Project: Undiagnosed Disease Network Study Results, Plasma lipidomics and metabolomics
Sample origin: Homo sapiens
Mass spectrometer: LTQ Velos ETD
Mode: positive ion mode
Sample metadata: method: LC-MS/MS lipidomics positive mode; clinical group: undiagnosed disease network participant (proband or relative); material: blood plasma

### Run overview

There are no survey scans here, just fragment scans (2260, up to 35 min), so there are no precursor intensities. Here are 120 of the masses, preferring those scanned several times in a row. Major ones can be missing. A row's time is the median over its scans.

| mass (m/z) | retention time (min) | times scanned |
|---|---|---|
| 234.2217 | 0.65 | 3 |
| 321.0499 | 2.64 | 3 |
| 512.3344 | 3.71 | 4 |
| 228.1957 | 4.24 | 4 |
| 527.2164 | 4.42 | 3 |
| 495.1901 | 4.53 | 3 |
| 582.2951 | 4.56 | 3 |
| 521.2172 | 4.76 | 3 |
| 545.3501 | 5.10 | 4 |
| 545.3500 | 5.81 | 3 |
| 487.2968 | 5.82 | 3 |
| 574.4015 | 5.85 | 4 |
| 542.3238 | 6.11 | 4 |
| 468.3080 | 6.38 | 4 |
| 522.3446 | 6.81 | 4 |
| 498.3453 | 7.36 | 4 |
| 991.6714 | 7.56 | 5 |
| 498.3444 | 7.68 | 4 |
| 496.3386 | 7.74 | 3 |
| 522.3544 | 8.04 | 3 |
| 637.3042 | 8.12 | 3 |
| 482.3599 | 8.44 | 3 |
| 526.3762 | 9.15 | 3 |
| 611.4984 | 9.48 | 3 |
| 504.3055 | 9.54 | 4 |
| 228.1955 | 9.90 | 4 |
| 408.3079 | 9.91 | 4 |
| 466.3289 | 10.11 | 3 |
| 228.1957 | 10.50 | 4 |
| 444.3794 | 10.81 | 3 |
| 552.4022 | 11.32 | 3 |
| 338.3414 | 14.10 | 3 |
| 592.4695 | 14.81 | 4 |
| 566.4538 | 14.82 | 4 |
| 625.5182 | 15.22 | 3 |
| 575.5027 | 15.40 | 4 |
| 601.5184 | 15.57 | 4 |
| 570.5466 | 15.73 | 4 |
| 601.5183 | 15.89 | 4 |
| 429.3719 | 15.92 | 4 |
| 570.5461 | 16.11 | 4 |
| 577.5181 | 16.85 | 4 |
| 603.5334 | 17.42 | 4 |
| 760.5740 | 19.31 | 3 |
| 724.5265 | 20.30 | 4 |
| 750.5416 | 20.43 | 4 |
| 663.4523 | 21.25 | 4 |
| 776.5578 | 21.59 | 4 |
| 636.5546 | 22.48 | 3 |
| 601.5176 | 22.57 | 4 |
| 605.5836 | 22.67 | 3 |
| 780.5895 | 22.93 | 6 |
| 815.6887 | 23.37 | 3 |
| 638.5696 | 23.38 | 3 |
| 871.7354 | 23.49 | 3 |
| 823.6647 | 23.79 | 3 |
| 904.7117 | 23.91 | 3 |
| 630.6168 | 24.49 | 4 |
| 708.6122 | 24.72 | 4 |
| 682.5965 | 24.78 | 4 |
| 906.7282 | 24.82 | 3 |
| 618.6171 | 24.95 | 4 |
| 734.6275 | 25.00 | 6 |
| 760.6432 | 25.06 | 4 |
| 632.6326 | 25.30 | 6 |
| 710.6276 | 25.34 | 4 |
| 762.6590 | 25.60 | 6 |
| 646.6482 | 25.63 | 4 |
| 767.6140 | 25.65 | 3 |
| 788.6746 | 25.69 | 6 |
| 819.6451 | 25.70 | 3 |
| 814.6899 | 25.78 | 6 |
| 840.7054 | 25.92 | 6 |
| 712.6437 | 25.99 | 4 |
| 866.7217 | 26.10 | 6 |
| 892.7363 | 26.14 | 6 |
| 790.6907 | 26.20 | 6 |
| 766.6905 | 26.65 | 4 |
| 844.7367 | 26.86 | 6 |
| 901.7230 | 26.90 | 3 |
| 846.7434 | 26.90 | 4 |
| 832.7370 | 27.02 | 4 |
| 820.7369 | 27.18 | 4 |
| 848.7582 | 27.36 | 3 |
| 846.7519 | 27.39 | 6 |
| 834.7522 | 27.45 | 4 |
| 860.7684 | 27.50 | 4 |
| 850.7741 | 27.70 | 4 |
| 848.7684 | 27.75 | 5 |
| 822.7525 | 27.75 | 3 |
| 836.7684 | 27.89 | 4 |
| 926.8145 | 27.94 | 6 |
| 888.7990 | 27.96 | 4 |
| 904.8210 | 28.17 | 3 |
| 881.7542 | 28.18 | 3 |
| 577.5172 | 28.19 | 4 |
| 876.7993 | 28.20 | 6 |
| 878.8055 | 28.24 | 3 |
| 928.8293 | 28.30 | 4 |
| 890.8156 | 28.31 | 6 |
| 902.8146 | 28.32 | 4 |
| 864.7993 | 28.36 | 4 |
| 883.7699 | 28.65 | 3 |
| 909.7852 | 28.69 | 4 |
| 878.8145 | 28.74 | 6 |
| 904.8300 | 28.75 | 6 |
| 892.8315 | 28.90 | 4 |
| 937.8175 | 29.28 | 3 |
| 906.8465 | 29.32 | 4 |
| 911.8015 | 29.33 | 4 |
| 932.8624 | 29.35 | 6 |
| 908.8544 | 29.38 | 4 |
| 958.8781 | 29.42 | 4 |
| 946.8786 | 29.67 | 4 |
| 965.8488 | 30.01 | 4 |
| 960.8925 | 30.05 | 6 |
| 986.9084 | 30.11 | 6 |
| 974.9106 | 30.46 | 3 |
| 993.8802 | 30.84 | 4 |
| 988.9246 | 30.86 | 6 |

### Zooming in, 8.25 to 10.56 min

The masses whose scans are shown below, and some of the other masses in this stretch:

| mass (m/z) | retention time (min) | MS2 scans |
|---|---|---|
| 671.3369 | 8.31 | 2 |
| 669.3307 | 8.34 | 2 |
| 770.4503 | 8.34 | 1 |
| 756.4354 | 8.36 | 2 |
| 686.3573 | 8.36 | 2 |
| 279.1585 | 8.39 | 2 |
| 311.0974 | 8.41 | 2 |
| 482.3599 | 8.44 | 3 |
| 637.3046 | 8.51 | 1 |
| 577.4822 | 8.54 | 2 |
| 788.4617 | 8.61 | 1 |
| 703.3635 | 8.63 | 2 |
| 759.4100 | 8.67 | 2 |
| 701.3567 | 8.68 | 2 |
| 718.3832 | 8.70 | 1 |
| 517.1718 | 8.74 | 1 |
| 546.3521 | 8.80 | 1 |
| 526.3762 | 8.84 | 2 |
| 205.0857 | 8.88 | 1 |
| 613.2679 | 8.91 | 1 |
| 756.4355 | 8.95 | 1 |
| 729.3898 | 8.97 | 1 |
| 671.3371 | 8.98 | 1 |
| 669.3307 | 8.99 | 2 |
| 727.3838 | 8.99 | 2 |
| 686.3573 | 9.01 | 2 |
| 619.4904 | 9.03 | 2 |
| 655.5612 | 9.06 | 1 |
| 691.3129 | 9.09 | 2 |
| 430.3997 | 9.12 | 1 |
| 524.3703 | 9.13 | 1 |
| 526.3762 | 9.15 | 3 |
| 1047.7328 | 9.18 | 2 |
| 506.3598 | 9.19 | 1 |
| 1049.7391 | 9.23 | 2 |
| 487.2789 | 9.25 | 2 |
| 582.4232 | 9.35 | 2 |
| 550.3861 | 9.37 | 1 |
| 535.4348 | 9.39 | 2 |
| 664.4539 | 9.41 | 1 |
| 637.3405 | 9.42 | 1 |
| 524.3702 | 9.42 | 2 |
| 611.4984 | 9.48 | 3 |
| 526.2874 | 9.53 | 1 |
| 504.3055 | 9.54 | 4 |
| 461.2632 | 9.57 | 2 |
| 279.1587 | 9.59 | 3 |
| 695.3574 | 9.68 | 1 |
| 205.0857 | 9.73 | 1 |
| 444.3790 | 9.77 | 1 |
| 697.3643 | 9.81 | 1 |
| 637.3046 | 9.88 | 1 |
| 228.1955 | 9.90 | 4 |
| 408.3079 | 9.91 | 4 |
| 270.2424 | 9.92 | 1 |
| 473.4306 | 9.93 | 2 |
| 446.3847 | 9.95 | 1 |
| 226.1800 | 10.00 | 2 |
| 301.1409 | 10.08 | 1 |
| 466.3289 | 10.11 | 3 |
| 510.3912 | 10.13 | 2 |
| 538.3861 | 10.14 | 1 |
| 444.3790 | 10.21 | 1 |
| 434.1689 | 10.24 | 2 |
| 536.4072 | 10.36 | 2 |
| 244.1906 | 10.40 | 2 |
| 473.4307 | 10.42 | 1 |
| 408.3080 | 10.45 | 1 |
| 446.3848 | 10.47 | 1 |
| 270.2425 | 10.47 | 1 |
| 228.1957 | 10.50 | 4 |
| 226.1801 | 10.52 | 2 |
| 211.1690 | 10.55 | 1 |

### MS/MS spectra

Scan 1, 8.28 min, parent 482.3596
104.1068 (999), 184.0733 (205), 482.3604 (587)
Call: Probably LPC O-16:0, C24H52NO6P, as [M+H]+.
Annotated peaks:
m/z 104.1068 C5H14NO+
m/z 184.0733 C5H15NO4P+
m/z 482.3604 C24H53NO6P+ precursor

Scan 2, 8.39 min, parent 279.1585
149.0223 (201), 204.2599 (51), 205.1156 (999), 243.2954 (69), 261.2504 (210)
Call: The ion is C16H23O4+. This scan alone may not settle the call. Much of the strong signal is not assigned to this ion.

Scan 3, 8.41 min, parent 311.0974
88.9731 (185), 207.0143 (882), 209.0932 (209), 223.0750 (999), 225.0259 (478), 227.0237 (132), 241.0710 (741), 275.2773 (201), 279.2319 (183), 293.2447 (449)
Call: Reads as siloxane background ion. This scan alone may not settle the call.

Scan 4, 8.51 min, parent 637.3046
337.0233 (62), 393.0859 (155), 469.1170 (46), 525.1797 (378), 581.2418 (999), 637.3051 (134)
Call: Mass differences fit C4H8 to 581.2418. Tentative formulas, best first: C28H46N4NaO11+, score 0.12.

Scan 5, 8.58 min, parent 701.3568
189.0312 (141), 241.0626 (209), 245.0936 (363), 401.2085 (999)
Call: Ion formula probably C35H59O10P2+.
Annotated peaks:
m/z 189.0312 C7H10O4P+
m/z 241.0626 C11H14O4P+
m/z 245.0936 C11H18O4P+
m/z 401.2085 C20H34O6P+

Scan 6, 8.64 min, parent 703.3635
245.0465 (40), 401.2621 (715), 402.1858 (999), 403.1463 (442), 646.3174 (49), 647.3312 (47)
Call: Ion formula probably C35H59O10P2+. What was isolated is the M+2 isotope of that ion.

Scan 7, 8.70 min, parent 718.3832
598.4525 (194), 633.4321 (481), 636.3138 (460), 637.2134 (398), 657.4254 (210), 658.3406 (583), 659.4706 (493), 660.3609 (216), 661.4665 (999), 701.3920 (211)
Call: Ion formula probably C35H62NO10P2+. Another ion of the same compound would help confirm this. Much of the strong signal is not assigned to this ion.

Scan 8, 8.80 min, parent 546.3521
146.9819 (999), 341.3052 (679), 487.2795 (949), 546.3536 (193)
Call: Probably LPC 18:0, C26H54NO7P, as [M+Na]+.
Annotated peaks:
m/z 146.9819 C2H5NaO4P+
m/z 341.3052 C21H41O3+
m/z 487.2795 C23H45NaO7P+ (loss of C3H9N)
m/z 546.3536 C26H54NNaO7P+ precursor

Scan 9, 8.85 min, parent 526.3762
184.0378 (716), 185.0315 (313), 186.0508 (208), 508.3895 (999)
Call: Ion formula probably C26H55NO7P+. What was isolated is the M+2 isotope of that ion.

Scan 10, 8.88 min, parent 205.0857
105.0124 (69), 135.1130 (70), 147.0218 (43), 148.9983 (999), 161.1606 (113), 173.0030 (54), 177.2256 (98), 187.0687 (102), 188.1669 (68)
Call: Ion formula probably C12H13O3+. This scan alone may not settle the call. Much of the strong signal is not assigned to this ion.

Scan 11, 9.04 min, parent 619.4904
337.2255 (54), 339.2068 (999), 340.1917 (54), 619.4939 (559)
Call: Ion formula probably C36H68NaO6+. This scan alone may not settle the call.

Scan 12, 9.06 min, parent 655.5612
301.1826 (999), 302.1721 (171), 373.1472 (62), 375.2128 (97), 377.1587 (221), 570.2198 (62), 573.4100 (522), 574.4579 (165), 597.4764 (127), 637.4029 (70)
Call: Ion formula probably C38H75N2O6+. This scan alone may not settle the call.

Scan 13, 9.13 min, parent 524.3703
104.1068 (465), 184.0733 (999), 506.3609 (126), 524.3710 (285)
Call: [M+H]+ of LPC 18:0, C26H54NO7P (rule-based lipid annotation).
Annotated peaks:
m/z 104.1068 C5H14NO+
m/z 184.0733 C5H15NO4P+
m/z 506.3609 C26H53NO6P+ (loss of H2O)
m/z 524.3710 C26H55NO7P+ precursor

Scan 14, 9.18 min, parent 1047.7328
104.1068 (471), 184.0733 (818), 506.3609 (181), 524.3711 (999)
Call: Comes out with scan 13, and together they fit one molecule, C26H54NO7P, as [M+H]+ there and [2M+H]+ here. So this ion is probably C52H109N2O14P2+.
Annotated peaks:
m/z 104.1068 C5H14NO+
m/z 184.0733 C5H15NO4P+

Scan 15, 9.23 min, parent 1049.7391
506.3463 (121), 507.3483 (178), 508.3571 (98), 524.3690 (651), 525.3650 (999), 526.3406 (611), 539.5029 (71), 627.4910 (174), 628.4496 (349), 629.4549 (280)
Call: The ion is C52H109N2O14P2+. What was isolated is the M+2 isotope of that ion.

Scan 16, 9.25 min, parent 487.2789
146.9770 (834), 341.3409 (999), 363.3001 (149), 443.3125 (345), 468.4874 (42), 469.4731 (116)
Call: Ion formula probably C23H45NaO7P+. This scan alone may not settle the call.

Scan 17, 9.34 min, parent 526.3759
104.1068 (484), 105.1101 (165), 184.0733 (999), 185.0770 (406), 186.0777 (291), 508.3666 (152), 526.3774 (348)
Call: The ion is C26H55NO7P+. What was isolated is the M+2 isotope of that ion.

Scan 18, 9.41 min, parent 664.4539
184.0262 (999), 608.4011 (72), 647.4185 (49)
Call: Ion formula probably C34H67NO9P+. This scan alone may not settle the call. Much of the strong signal is not assigned to this ion.

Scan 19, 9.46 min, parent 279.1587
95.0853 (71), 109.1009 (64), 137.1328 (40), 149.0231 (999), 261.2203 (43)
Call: Tentatively Dibutyl phthalate, CCCCOC(=O)c1ccccc1C(=O)OCCCC or a related isomer (C16H22O4, [M+H]+).
Annotated peaks:
m/z 95.0853 C7H11+
m/z 109.1009 C8H13+
m/z 137.1328 C10H17+
m/z 149.0231 C8H5O3+

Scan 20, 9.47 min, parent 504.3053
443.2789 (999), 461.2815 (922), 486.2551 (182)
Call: The ion is C23H48NNaO7P+. This scan alone may not settle the call. Much of the strong signal is not assigned to this ion.

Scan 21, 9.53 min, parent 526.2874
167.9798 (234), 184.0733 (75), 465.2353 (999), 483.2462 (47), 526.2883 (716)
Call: Tentative formulas, best first: C27H41N3NaO6+, score 0.13.

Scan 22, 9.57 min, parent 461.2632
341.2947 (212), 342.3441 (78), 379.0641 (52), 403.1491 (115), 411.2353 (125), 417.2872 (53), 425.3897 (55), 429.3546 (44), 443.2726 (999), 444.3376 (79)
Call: The ion is C21H43NaO7P+. This scan alone may not settle the call. Much of the strong signal is not assigned to this ion.

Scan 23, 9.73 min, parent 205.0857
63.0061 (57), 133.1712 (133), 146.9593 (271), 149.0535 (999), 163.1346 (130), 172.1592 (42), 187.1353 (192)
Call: Ion formula probably C12H13O3+. This scan alone may not settle the call. Much of the strong signal is not assigned to this ion.

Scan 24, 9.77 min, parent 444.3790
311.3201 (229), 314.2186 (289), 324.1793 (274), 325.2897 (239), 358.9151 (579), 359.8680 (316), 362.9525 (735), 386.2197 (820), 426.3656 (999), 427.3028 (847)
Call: Reads as siloxane background ion. This scan alone may not settle the call.

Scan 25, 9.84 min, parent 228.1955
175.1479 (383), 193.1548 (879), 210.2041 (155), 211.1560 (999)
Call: Ion formula probably C13H26NO2+.

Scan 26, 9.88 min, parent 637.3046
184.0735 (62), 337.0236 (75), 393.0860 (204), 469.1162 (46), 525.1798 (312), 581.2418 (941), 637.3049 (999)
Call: [M+H]+ of C33H50O8P2; best candidate, uncertain: CC(C)(C)c1ccc(OP2(=O)OCC3(CO2)COP(=O)(Oc2ccc(C(C)(C)C)cc2C(C)(C)C)OC3)c(C(C)(C)C)c1. This scan alone may not settle the call.
Annotated peaks:
m/z 337.0236 C11H15O8P2+
m/z 393.0860 C15H23O8P2+
m/z 469.1162 C21H27O8P2+
m/z 525.1798 C25H35O8P2+
m/z 581.2418 C29H43O8P2+ (loss of C4H8)
m/z 637.3049 C33H51O8P2+ precursor
Structure candidates for C33H50O8P2 [M+H]+, most likely first:
CC(C)(C)c1ccc(OP2(=O)OCC3(CO2)COP(=O)(Oc2ccc(C(C)(C)C)cc2C(C)(C)C)OC3)c(C(C)(C)C)c1 0.58
other 0.42

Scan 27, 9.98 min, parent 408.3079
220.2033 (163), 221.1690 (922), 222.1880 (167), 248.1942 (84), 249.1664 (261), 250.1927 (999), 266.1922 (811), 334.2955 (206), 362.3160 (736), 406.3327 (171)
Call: Ion formula probably C24H42NO4+. This scan alone may not settle the call. Much of the strong signal is not assigned to this ion.

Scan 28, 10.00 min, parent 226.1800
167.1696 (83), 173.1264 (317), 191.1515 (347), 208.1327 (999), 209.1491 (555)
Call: The ion is C13H24NO2+. This scan alone may not settle the call. Much of the strong signal is not assigned to this ion.

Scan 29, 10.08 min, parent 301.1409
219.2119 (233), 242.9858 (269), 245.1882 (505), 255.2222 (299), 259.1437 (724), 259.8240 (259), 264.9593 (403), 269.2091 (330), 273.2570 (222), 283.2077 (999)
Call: Ion formula probably C16H22NaO4+. This scan alone may not settle the call. Much of the strong signal is not assigned to this ion.

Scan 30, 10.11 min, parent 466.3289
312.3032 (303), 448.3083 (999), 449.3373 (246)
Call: The ion is C23H49NO6P+. This scan alone may not settle the call. Much of the strong signal is not assigned to this ion.

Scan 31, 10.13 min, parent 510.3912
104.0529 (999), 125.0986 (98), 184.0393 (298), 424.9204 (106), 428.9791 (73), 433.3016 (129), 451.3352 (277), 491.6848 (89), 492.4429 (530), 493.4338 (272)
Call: Ion formula probably C26H57NO6P+. This scan alone may not settle the call. Much of the strong signal is not assigned to this ion.

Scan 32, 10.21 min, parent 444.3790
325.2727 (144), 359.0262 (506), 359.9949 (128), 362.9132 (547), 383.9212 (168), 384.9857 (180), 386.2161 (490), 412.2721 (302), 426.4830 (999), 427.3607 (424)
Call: Reads as siloxane background ion. This scan alone may not settle the call.

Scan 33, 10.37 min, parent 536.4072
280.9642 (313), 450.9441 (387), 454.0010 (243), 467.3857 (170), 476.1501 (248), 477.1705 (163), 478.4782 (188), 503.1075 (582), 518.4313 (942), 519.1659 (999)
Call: The ion is C28H59NO6P+. This scan alone may not settle the call. Much of the strong signal is not assigned to this ion.

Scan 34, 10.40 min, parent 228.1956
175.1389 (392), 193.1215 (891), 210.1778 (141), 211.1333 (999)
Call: Ion formula probably C13H26NO2+. This scan alone may not settle the call. Much of the strong signal is not assigned to this ion.

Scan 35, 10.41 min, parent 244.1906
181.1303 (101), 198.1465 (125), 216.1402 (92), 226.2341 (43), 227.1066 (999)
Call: Ion formula probably C13H26NO3+. This scan alone may not settle the call. Much of the strong signal is not assigned to this ion.

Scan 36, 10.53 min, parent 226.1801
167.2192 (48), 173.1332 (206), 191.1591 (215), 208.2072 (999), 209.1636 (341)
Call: The ion is C13H24NO2+. This scan alone may not settle the call. Much of the strong signal is not assigned to this ion.

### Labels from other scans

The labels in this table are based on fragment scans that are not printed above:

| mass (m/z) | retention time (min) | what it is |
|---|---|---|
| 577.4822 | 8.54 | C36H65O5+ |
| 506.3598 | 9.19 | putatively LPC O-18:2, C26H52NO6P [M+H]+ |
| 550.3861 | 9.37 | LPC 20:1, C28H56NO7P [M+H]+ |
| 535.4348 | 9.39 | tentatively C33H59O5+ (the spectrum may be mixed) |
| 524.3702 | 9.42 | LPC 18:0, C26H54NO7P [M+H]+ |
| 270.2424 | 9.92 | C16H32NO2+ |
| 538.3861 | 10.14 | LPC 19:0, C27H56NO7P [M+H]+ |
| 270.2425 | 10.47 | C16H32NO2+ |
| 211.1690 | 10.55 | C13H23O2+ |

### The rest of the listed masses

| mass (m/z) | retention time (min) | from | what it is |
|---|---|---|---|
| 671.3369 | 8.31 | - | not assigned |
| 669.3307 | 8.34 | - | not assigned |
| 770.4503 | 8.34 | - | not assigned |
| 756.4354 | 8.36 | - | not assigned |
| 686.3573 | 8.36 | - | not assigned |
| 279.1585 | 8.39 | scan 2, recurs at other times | probably C16H23O4+ (the spectrum may be mixed) (perhaps background, or a peak's tail) |
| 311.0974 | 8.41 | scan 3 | probably a siloxane background ion |
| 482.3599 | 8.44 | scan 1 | likely LPC O-16:0, C24H52NO6P [M+H]+ |
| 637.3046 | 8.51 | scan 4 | not assigned |
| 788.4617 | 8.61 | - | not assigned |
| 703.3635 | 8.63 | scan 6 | perhaps an isotope peak of C35H59O10P2+ |
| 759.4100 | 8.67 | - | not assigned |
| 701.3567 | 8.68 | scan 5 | tentatively C35H59O10P2+ |
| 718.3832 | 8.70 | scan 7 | tentatively C35H62NO10P2+ (the spectrum may be mixed) |
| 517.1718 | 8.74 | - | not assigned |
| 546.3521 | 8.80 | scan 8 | likely LPC 18:0, C26H54NO7P [M+Na]+ |
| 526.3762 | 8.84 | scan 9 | perhaps an isotope peak of C26H55NO7P+ |
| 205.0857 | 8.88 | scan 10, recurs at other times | tentatively C12H13O3+ (the spectrum may be mixed) (perhaps background, or a peak's tail) |
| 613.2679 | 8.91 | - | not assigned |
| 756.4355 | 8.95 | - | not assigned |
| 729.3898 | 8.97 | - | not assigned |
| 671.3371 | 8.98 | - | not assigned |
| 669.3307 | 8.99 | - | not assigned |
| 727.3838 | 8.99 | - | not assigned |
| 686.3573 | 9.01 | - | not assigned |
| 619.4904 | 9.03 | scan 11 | tentatively C36H68NaO6+ |
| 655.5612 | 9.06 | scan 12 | tentatively C38H75N2O6+ |
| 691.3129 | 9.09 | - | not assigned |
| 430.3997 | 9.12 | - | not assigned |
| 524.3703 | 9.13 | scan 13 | LPC 18:0, C26H54NO7P [M+H]+ |
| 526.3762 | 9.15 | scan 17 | perhaps an isotope peak of C26H55NO7P+ |
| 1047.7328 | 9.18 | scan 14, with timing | probably [2M+H]+ of the molecule that gives 524.3703 (LPC 18:0) |
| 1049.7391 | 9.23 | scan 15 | perhaps an isotope peak of C52H109N2O14P2+ |
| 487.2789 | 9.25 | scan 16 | tentatively C23H45NaO7P+ |
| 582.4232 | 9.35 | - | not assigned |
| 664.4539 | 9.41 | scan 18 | tentatively C34H67NO9P+ (the spectrum may be mixed) |
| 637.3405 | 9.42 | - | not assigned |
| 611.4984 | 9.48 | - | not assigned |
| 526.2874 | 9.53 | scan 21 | not assigned |
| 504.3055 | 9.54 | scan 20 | probably C23H48NNaO7P+ (the spectrum may be mixed) |
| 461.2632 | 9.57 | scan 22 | probably C21H43NaO7P+ (the spectrum may be mixed) |
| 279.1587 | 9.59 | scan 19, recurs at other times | tentatively Dibutyl phthalate or an isomer, C16H22O4 [M+H]+, usually a lab contaminant (perhaps background, or a peak's tail) |
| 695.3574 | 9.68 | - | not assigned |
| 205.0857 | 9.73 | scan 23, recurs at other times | tentatively C12H13O3+ (the spectrum may be mixed) (perhaps background, or a peak's tail) |
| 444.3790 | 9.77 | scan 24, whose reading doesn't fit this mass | not assigned |
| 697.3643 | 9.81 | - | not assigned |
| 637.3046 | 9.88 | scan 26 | tentatively CC(C)(C)c1ccc(OP2(=O)OCC3(CO2)COP(=O)(Oc2ccc(C(C)(C)C)cc2C(C)(C)C)OC3)c(C(C)(C)C)c1, C33H50O8P2 [M+H]+, usually a lab contaminant |
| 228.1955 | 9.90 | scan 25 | tentatively C13H26NO2+ |
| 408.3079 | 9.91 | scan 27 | tentatively C24H42NO4+ (the spectrum may be mixed) |
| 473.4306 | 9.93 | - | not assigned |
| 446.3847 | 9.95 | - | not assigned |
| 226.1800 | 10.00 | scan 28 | probably C13H24NO2+ (the spectrum may be mixed) |
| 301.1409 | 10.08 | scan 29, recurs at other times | tentatively C16H22NaO4+ (the spectrum may be mixed) (perhaps background, or a peak's tail) |
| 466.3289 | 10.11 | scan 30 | probably C23H49NO6P+ (the spectrum may be mixed) |
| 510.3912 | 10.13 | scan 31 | tentatively C26H57NO6P+ (the spectrum may be mixed) |
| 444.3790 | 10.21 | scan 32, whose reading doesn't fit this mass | not assigned |
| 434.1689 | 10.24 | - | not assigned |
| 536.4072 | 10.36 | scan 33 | probably C28H59NO6P+ (the spectrum may be mixed) |
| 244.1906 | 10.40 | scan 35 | tentatively C13H26NO3+ (the spectrum may be mixed) |
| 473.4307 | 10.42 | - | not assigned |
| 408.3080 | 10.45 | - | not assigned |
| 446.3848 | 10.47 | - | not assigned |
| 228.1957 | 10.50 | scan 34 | tentatively C13H26NO2+ (the spectrum may be mixed) |
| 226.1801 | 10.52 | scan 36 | probably C13H24NO2+ (the spectrum may be mixed) |

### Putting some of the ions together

- At 9.13 min, 2 masses probably come from one molecule, LPC 18:0 (C26H54NO7P): 524.3703 [M+H]+ and 1047.7328 [2M+H]+.